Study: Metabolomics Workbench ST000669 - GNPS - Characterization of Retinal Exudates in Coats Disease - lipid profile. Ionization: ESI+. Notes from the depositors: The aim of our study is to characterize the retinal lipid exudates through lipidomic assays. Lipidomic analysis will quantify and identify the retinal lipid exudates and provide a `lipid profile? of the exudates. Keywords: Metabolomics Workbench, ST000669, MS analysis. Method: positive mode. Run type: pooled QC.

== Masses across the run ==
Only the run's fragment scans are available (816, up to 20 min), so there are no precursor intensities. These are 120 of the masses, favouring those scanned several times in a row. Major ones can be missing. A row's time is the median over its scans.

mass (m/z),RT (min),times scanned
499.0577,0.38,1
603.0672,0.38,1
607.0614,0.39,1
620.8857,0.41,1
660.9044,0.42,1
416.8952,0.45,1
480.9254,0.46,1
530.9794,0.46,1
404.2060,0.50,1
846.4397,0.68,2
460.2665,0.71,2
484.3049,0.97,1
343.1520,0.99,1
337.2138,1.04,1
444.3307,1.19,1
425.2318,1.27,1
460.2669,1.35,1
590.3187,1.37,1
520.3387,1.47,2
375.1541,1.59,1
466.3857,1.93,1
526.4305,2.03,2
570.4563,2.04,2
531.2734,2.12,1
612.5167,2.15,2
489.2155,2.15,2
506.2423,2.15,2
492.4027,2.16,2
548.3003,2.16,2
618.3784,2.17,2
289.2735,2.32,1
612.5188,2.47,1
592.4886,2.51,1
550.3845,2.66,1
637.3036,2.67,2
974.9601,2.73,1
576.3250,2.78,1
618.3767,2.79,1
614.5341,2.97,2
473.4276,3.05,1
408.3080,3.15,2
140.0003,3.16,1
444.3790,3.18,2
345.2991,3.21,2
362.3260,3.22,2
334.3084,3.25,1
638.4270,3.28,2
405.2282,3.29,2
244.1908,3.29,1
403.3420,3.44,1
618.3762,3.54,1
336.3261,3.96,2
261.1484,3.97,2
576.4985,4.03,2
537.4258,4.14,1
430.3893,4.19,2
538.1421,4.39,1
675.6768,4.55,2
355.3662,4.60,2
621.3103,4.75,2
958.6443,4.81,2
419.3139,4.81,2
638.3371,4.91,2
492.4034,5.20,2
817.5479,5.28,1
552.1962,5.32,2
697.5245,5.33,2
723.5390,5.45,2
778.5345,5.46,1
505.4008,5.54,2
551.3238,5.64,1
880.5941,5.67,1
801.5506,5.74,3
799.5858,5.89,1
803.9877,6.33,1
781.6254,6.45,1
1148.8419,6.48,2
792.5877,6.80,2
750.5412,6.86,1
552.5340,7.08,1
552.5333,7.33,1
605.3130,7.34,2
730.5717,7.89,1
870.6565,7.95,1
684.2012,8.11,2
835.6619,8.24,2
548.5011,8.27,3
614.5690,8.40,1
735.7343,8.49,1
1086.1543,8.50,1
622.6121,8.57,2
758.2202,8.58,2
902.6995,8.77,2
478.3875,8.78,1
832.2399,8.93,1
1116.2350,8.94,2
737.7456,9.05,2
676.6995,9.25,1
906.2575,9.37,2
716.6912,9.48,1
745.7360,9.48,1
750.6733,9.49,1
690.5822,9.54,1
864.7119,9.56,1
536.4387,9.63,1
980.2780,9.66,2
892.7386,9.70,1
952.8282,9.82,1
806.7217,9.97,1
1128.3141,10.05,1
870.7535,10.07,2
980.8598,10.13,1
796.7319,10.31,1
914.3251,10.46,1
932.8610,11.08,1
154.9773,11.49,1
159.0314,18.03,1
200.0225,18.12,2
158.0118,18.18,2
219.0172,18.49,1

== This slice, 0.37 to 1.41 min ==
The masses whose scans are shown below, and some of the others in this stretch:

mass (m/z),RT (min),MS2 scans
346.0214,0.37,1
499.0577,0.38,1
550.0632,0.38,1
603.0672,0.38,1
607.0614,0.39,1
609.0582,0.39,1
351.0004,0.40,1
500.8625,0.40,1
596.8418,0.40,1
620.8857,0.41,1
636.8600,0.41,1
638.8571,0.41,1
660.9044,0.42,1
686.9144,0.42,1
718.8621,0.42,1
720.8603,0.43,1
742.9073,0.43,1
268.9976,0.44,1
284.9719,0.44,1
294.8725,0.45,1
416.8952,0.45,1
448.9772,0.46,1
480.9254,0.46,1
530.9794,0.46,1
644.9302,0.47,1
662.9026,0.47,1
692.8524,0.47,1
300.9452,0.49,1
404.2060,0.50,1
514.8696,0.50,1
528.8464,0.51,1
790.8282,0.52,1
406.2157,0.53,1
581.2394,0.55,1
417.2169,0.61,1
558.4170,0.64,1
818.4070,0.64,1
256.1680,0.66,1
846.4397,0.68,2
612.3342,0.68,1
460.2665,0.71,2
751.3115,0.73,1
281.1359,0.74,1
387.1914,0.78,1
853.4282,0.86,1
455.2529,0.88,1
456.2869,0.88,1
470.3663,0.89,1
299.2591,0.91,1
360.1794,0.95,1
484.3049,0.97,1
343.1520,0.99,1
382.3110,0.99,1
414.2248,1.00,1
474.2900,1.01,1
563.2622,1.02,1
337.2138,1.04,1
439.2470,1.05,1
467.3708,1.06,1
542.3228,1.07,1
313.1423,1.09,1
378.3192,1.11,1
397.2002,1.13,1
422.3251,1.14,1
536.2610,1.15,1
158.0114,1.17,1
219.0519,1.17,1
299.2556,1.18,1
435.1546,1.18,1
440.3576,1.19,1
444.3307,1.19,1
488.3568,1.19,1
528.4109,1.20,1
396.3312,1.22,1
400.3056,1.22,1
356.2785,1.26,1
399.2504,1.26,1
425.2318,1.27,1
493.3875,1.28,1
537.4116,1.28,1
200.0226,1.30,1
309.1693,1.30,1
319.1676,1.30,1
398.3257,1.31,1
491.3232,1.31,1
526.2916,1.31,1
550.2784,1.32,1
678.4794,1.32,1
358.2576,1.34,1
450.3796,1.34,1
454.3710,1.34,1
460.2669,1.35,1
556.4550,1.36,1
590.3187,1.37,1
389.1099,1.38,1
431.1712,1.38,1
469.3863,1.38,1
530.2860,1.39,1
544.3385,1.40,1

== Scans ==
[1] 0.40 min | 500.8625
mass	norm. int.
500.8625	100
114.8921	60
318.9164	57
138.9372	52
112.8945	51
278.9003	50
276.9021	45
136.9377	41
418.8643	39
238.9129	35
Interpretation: Likely inorganic or metal-containing ion.

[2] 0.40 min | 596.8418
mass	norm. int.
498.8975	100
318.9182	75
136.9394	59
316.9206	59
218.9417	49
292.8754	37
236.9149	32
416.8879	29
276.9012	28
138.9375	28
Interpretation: Likely inorganic or metal-containing ion.

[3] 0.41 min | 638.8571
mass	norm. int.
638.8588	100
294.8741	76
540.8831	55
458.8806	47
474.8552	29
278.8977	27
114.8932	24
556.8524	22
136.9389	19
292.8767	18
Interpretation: Likely inorganic or metal-containing ion.

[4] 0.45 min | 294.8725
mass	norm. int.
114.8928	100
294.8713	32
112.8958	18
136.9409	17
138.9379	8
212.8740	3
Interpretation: Likely inorganic or metal-containing ion.

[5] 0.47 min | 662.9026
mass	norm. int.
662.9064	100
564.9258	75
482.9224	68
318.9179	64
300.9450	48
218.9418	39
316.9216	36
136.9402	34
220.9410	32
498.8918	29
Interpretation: Likely inorganic or metal-containing ion.

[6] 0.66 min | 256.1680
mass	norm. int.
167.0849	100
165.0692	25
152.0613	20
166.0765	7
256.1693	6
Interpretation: Ion formula C17H22NO+; adduct and structure open.
Peak formulas, by exact mass:
152.0613 = C12H8+•
167.0849 = C13H11+ (C4H11NO lost)
256.1693 = C17H22NO+ precursor

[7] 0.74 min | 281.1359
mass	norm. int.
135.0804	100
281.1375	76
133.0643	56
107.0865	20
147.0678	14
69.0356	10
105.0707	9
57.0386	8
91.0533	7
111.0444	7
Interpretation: Ion formula C15H21O5+; adduct and structure open.
Peak formulas, by exact mass:
91.0533 = C7H7+ (C8H14O5 lost)
105.0707 = C8H9+ (C7H12O5 lost)
107.0865 = C8H11+ (C7H10O5 lost)
111.0444 = C6H7O2+ (C9H14O3 lost)
133.0643 = C9H9O+ (C6H12O4 lost)
135.0804 = C9H11O+ (C6H10O4 lost)
281.1375 = C15H21O5+ precursor

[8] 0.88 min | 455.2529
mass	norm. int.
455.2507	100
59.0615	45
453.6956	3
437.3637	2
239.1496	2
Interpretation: Ion formula C26H35N2O5+; adduct and structure open. Another ion of the same compound would help confirm this.
Peak formulas, by exact mass:
59.0615 = C2H7N2+
455.2507 = C26H35N2O5+ precursor

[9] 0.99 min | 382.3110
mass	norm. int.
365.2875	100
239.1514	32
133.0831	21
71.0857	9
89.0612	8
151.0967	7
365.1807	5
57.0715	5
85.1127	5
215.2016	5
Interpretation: Precursor loses NH3 to 365.2875. Fragments with one fitting formula: 71.0857 C5H11+.

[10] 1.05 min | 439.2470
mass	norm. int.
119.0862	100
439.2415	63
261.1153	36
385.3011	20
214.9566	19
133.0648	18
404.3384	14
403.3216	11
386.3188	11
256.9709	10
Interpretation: Fragments with one fitting formula: 119.0862 C9H11+.

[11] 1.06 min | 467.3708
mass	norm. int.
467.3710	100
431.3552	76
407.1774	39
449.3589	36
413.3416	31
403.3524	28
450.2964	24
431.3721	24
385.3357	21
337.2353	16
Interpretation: Tentative composition C28H51O5+.

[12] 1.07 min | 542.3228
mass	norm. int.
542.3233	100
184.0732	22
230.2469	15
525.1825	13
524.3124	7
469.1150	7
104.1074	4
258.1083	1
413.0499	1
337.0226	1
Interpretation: [M+H]+ of LPC 20:5, C28H48NO7P (rule-based lipid annotation).
Peak formulas, by exact mass:
104.1074 = C5H14NO+
184.0732 = C5H15NO4P+
230.2469 = C14H32NO+
524.3124 = C28H47NO6P+ (H2O lost)
542.3233 = C28H49NO7P+ precursor

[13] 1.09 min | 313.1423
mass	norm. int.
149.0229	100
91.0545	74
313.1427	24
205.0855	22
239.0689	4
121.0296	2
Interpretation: [M+H]+ of C19H20O4; probably Benzyl butyl phthalate, CCCCOC(=O)c1ccccc1C(=O)OCc1ccccc1 or a near isomer. Likely class: Benzene and substituted derivatives.
Chance of each structure for C19H20O4 [M+H]+:
Benzyl butyl phthalate, CCCCOC(=O)c1ccccc1C(=O)OCc1ccccc1: 0.45
not listed: 0.55
Peak formulas, by exact mass:
91.0545 = C7H7+
149.0229 = C8H5O3+ (C11H16O lost)
205.0855 = C12H13O3+ (C7H8O lost)
313.1427 = C19H21O4+ precursor

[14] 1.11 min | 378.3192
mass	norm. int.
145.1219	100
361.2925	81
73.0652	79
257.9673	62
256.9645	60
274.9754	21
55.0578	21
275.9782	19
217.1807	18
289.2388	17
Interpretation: Precursor loses NH3 to 361.2925. Tentative formulas, best first: C20H44NO5+ 0.77. Assuming C20H44NO5+: fragments: 361.2925 C20H41O5+, 289.2388 C16H33O4+, 217.1807 C12H25O3+, 145.1219 C8H17O2+, 73.0652 C4H9O+.

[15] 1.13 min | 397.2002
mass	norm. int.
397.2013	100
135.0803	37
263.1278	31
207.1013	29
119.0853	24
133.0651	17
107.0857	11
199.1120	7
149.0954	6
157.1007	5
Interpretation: Tentative composition C24H29O5+.
Chance of each structure for C24H30O6 [M+H-H2O]+:
Dimethyldibenzylidene sorbitol, Cc1ccc(C2OC3COC(c4ccc(C)c(C)c4)OC3C(C(O)CO)O2)cc1C: 0.10
Cc1cc(C)cc(C2OC3COC(c4cc(C)cc(C)c4)OC3C(C(O)CO)O2)c1: 0.03
not listed: 0.87
Peak formulas, by exact mass:
107.0857 = C8H11+
119.0853 = C9H11+
133.0651 = C9H9O+
135.0803 = C9H11O+
149.0954 = C10H13O+
157.1007 = C12H13+
199.1120 = C14H15O+ (C10H14O4 lost)
207.1013 = C12H15O3+ (C12H14O2 lost)
263.1278 = C15H19O4+ (C9H10O lost)
397.2013 = C24H29O5+ precursor

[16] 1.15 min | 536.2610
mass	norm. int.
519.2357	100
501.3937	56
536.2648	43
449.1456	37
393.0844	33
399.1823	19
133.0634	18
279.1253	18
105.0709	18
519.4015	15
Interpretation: Precursor loses NH3 to 519.2357. Fragments with one fitting formula: 105.0709 C8H9+.

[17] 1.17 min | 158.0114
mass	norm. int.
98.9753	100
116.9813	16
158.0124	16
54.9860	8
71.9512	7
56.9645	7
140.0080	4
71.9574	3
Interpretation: Likely inorganic or metal-containing ion.

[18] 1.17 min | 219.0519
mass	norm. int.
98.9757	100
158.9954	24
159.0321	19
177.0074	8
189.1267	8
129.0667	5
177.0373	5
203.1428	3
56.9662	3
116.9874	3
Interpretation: Likely metal adduct ion.

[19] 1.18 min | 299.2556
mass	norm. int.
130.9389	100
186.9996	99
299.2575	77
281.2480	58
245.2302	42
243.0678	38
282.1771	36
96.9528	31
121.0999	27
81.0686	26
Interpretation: Tentative composition C18H35O3+. This scan alone may not settle the call. Some main peaks are unassigned, so the spectrum may be mixed.

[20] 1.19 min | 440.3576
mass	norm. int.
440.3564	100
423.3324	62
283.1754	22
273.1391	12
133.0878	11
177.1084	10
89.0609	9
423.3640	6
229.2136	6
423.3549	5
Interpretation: Tentatively CCCCCCCCCCOCCOCCOCCOCCOCCOCCO or a related isomer (C22H46O7, [M+NH4]+).
Peak formulas, by exact mass:
89.0609 = C4H9O2+
283.1754 = C12H27O7+ (C10H23N lost)
423.3324 = C22H47O7+ (NH3 lost)
440.3564 = C22H50NO7+ precursor

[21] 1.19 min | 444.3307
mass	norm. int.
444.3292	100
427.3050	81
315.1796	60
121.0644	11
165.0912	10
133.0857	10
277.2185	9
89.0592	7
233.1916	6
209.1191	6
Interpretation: Likely CC(C)(C)CC(C)(C)c1ccc(OCCOCCOCCOCCOCCO)cc1 (C24H42O6, [M+NH4]+).
Chance of each structure for C24H42O6 [M+NH4]+:
CC(C)(C)CC(C)(C)c1ccc(OCCOCCOCCOCCOCCO)cc1: 0.73
CCCCCC(C)(C)c1ccc(OCCOCCOCCOCCOCCO)cc1: 0.05
not listed: 0.22
Peak formulas, by exact mass:
121.0644 = C8H9O+
165.0912 = C10H13O2+
233.1916 = C16H25O+ from *CCOc1ccc(C(C)(C)CC(C)(C)C)cc1
315.1796 = C16H27O6+ from *c1ccc(OCCOCCOCCOCCOCCO)cc1
427.3050 = C24H43O6+ (NH3 lost)
444.3292 = C24H46NO6+ precursor

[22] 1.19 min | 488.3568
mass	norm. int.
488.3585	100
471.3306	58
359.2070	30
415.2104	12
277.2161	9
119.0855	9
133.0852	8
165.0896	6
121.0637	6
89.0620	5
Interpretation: Likely CC(C)(C)CC(C)(C)c1ccc(OCCOCCOCCOCCOCCOCCO)cc1 (C26H46O7, [M+NH4]+). This scan alone may not settle the call.
Chance of each structure for C26H46O7 [M+NH4]+:
CC(C)(C)CC(C)(C)c1ccc(OCCOCCOCCOCCOCCOCCO)cc1: 0.71
not listed: 0.29
Peak formulas, by exact mass:
119.0855 = C9H11+
359.2070 = C18H31O7+ from *c1ccc(OCCOCCOCCOCCOCCOCCO)cc1
471.3306 = C26H47O7+ (NH3 lost)
488.3585 = C26H50NO7+ precursor

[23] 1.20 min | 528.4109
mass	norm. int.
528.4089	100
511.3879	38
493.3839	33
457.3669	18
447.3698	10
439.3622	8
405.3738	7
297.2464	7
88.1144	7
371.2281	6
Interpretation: Tentative composition C26H58NO9+. This scan alone may not settle the call.

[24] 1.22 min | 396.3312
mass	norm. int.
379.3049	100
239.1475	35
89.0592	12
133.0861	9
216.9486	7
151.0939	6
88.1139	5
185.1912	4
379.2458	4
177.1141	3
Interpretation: Ion C20H46NO6+, likely [M+NH4]+ of C20H42O6; structure open.
Chance of each structure for C20H42O6 [M+NH4]+:
2-[2-[2-[2-(2-decoxyethoxy)ethoxy]ethoxy]ethoxy]ethanol, CCCCCCCCCCOCCOCCOCCOCCOCCO: 0.35
CC(C)CCCCCCCOCCOCCOCCOCCOCCO: 0.11
CCCCCCC(C)CCOCCOCCOCCOCCOCCO: 0.05
CCCCC(C)CCCCOCCOCCOCCOCCOCCO: 0.05
CCCCCCCC(C)COCCOCCOCCOCCOCCO: 0.05
not listed: 0.39
Peak formulas, by exact mass:
89.0592 = C4H9O2+
133.0861 = C6H13O3+
185.1912 = C12H25O+
239.1475 = C10H23O6+ (C10H23N lost)
379.3049 = C20H43O6+ (NH3 lost)

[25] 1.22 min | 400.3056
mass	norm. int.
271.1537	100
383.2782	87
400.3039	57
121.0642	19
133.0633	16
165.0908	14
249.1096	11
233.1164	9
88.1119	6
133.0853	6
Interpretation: Tentatively Triton X-45(n=4), CC(C)(C)CC(C)(C)c1ccc(OCCOCCOCCOCCO)cc1 (C22H38O5, [M+NH4]+).
Chance of each structure for C22H38O5 [M+NH4]+:
Triton X-45(n=4), CC(C)(C)CC(C)(C)c1ccc(OCCOCCOCCOCCO)cc1: 0.68
CCCCCC(C)(C)c1ccc(OCCOCCOCCOCCO)cc1: 0.03
not listed: 0.29
Peak formulas, by exact mass:
121.0642 = C8H9O+
165.0908 = C10H13O2+
271.1537 = C14H23O5+ (C8H19N lost)
383.2782 = C22H39O5+ (NH3 lost)
400.3039 = C22H42NO5+ precursor

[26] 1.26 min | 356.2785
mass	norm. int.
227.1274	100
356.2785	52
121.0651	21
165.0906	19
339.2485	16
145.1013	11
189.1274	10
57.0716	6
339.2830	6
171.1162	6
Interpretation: Ion formula C20H38NO4+; adduct and structure open.
Peak formulas, by exact mass:
121.0651 = C8H9O+
145.1013 = C11H13+
165.0906 = C10H13O2+
171.1162 = C13H15+
189.1274 = C13H17O+
227.1274 = C12H19O4+ (C8H19N lost)
356.2785 = C20H38NO4+ precursor

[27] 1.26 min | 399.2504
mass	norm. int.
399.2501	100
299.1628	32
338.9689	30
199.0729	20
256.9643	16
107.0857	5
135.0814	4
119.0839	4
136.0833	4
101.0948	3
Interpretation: Tri(butoxyethyl)phosphate, CCCCOCCOP(=O)(OCCOCCCC)OCCOCCCC; C18H39O7P, [M+H]+. No standard was run.
Chance of each structure for C18H39O7P [M+H]+:
Tri(butoxyethyl)phosphate, CCCCOCCOP(=O)(OCCOCCCC)OCCOCCCC: 0.93
not listed: 0.07
Peak formulas, by exact mass:
107.0857 = C8H11+
135.0814 = C9H11O+
199.0729 = C6H16O5P+
299.1628 = C12H28O6P+ from *OP(=O)(OCCOCCCC)OCCOCCCC
399.2501 = C18H40O7P+ precursor

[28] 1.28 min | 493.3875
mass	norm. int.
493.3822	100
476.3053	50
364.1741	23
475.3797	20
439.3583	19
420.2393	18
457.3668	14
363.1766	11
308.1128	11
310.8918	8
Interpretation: Tentative composition C30H53O5+.

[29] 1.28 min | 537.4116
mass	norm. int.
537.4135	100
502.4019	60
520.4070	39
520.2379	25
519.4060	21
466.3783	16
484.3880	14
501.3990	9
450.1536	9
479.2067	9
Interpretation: Tentative composition C30H58NaO6+.
Peak formulas, by exact mass:
519.4060 = C30H56NaO5+ (H2O lost)
537.4135 = C30H58NaO6+ precursor

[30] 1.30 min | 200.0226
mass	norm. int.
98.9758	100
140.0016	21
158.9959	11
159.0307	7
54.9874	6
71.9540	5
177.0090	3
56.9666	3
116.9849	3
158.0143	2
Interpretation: Reads as calcium adduct ion (CaC6H10NO4+).

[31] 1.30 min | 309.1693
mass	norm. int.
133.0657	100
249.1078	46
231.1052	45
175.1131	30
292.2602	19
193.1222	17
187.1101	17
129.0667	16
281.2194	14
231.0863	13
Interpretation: Tentative composition C17H25O5+. The call may need more than this one scan.

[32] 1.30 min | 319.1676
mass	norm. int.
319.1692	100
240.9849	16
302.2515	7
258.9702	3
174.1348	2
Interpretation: Tentative composition C20H24NaO2+. Another ion of the same compound would help confirm this.

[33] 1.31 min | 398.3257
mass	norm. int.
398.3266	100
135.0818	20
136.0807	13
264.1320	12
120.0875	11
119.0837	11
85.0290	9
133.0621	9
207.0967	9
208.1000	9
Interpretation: Fragments with one fitting formula: 135.0818 C9H11O+, 85.0290 C4H5O2+.

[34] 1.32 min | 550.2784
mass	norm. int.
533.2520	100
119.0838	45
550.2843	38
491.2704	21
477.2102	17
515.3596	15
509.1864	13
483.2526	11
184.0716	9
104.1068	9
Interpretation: Precursor loses NH3 to 533.2520. Fragments with one fitting formula: 104.1068 C5H14NO+. Tentative formulas, best first: C27H45NNaO7S+ 0.19; C30H41NNaO7+ 0.08.

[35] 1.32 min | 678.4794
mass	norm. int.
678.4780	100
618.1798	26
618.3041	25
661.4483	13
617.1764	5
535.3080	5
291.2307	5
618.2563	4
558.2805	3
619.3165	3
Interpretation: Tentative composition C35H68NO11+. This scan alone may not settle the call.

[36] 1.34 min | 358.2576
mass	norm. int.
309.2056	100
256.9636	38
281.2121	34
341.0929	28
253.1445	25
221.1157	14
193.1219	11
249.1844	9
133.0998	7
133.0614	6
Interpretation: Tentative composition C19H36NO5+.
Peak formulas, by exact mass:
193.1219 = C12H17O2+
249.1844 = C16H25O2+
281.2121 = C17H29O3+ (C2H7NO2 lost)
309.2056 = C18H29O4+

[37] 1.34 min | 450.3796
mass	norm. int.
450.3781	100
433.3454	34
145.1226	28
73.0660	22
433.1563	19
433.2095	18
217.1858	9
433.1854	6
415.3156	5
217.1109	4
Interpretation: Tentative composition C24H52NO6+. The call may need more than this one scan.

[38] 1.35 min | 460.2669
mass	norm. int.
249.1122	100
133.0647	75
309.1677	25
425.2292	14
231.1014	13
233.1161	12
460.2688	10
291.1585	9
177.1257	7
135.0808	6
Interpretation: Ion C26H38NO6+, likely [M+NH4]+ of C26H34O6; structure open.
Peak formulas, by exact mass:
133.0647 = C9H9O+
135.0808 = C9H11O+
231.1014 = C14H15O3+
233.1161 = C14H17O3+
249.1122 = C14H17O4+
291.1585 = C17H23O4+ (C9H15NO2 lost)
309.1677 = C17H25O5+ (C9H13NO lost)
460.2688 = C26H38NO6+ precursor

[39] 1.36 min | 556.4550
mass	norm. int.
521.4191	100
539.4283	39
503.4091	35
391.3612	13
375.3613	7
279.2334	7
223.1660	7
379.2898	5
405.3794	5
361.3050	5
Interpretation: Precursor loses NH3 to 539.4283, H2O + NH3 to 521.4191.

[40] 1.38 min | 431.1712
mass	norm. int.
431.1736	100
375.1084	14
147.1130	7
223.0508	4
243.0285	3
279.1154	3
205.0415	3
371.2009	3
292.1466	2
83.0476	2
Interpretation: Precursor loses C4H8 to 375.1084.

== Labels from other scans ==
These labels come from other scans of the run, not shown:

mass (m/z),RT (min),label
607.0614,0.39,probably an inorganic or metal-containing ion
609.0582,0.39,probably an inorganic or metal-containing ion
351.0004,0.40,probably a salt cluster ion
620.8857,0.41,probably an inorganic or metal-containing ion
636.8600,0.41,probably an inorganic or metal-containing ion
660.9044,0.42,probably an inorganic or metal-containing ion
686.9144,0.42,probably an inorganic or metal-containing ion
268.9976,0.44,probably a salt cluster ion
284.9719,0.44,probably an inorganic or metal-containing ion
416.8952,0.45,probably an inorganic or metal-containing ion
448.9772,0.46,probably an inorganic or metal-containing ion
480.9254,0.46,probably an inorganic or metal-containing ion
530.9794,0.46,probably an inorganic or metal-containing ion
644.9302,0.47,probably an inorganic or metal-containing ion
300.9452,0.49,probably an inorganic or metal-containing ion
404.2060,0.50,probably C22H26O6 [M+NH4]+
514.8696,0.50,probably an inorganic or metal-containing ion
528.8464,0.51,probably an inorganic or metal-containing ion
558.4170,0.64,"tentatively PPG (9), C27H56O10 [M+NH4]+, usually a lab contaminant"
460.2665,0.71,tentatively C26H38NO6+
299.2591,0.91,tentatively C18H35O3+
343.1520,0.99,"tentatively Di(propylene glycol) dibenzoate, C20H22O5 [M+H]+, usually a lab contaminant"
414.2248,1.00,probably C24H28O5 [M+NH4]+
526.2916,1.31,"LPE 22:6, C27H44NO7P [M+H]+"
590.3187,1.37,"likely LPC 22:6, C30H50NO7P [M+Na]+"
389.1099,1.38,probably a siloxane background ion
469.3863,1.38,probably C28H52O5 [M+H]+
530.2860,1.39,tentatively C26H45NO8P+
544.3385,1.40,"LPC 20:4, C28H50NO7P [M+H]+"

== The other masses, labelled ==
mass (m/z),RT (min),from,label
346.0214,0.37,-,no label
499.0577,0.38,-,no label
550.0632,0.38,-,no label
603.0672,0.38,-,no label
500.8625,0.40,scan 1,probably an inorganic or metal-containing ion
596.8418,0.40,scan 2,probably an inorganic or metal-containing ion
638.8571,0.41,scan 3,probably an inorganic or metal-containing ion
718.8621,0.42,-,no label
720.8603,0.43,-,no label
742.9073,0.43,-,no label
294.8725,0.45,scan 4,probably an inorganic or metal-containing ion
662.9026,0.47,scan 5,probably an inorganic or metal-containing ion
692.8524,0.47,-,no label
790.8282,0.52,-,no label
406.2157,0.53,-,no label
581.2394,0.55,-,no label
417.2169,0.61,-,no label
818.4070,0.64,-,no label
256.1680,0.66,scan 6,C17H22NO+
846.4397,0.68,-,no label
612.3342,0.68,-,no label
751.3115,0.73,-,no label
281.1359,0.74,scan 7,C15H21O5+
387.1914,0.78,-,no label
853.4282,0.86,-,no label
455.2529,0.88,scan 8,probably C26H35N2O5+
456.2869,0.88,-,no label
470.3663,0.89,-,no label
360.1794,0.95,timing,"probably [M+NH4]+ of the molecule that gives 343.1520 (tentatively Di(propylene glycol) dibenzoate), usually a lab contaminant"
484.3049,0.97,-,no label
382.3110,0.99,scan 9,no label
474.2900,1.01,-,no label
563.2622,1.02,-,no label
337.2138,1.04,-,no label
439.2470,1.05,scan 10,no label
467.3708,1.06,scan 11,tentatively C28H51O5+
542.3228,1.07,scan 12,"LPC 20:5, C28H48NO7P [M+H]+"
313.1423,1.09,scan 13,"likely Benzyl butyl phthalate or an isomer, C19H20O4 [M+H]+, usually a lab contaminant"
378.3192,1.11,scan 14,no label
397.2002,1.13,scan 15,tentatively C24H29O5+
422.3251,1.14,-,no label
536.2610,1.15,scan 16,no label
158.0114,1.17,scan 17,probably an inorganic or metal-containing ion
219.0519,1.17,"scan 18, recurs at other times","probably a metal adduct ion (perhaps background, or a peak's tail)"
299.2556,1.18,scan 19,tentatively C18H35O3+ (the spectrum may be mixed)
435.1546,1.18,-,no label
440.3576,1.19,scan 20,"tentatively CCCCCCCCCCOCCOCCOCCOCCOCCOCCO or an isomer, C22H46O7 [M+NH4]+, usually a lab contaminant"
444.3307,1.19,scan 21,"likely CC(C)(C)CC(C)(C)c1ccc(OCCOCCOCCOCCOCCO)cc1, C24H42O6 [M+NH4]+, usually a lab contaminant"
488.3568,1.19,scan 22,"likely CC(C)(C)CC(C)(C)c1ccc(OCCOCCOCCOCCOCCOCCO)cc1, C26H46O7 [M+NH4]+, usually a lab contaminant"
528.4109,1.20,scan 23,tentatively C26H58NO9+
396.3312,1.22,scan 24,probably C20H42O6 [M+NH4]+
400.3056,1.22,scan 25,"tentatively Triton X-45(n=4), C22H38O5 [M+NH4]+, usually a lab contaminant"
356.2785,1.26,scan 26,C20H38NO4+
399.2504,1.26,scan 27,"Tri(butoxyethyl)phosphate, C18H39O7P [M+H]+, usually a lab contaminant"
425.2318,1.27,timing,probably [M+H-H2O]+ of the molecule that gives 460.2669 (C26H34O6)
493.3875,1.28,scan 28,tentatively C30H53O5+
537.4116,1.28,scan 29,tentatively C30H58NaO6+
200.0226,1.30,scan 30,probably a calcium adduct ion
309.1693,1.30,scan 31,tentatively C17H25O5+
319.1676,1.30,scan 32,tentatively C20H24NaO2+
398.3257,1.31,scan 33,no label
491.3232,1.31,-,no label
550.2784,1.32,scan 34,no label
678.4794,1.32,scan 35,tentatively C35H68NO11+
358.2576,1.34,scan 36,tentatively C19H36NO5+
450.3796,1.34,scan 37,tentatively C24H52NO6+
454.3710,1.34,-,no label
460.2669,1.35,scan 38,probably C26H34O6 [M+NH4]+
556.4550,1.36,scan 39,no label
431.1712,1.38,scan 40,no label

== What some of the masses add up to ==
- At 0.99 min, 2 masses probably come from one molecule, tentatively Di(propylene glycol) dibenzoate (C20H22O5), usually a lab contaminant: 343.1520 [M+H]+ and 360.1794 [M+NH4]+.
- At 1.35 min, 2 masses probably come from one molecule, C26H34O6: 460.2669 [M+NH4]+ and 425.2318 [M+H-H2O]+.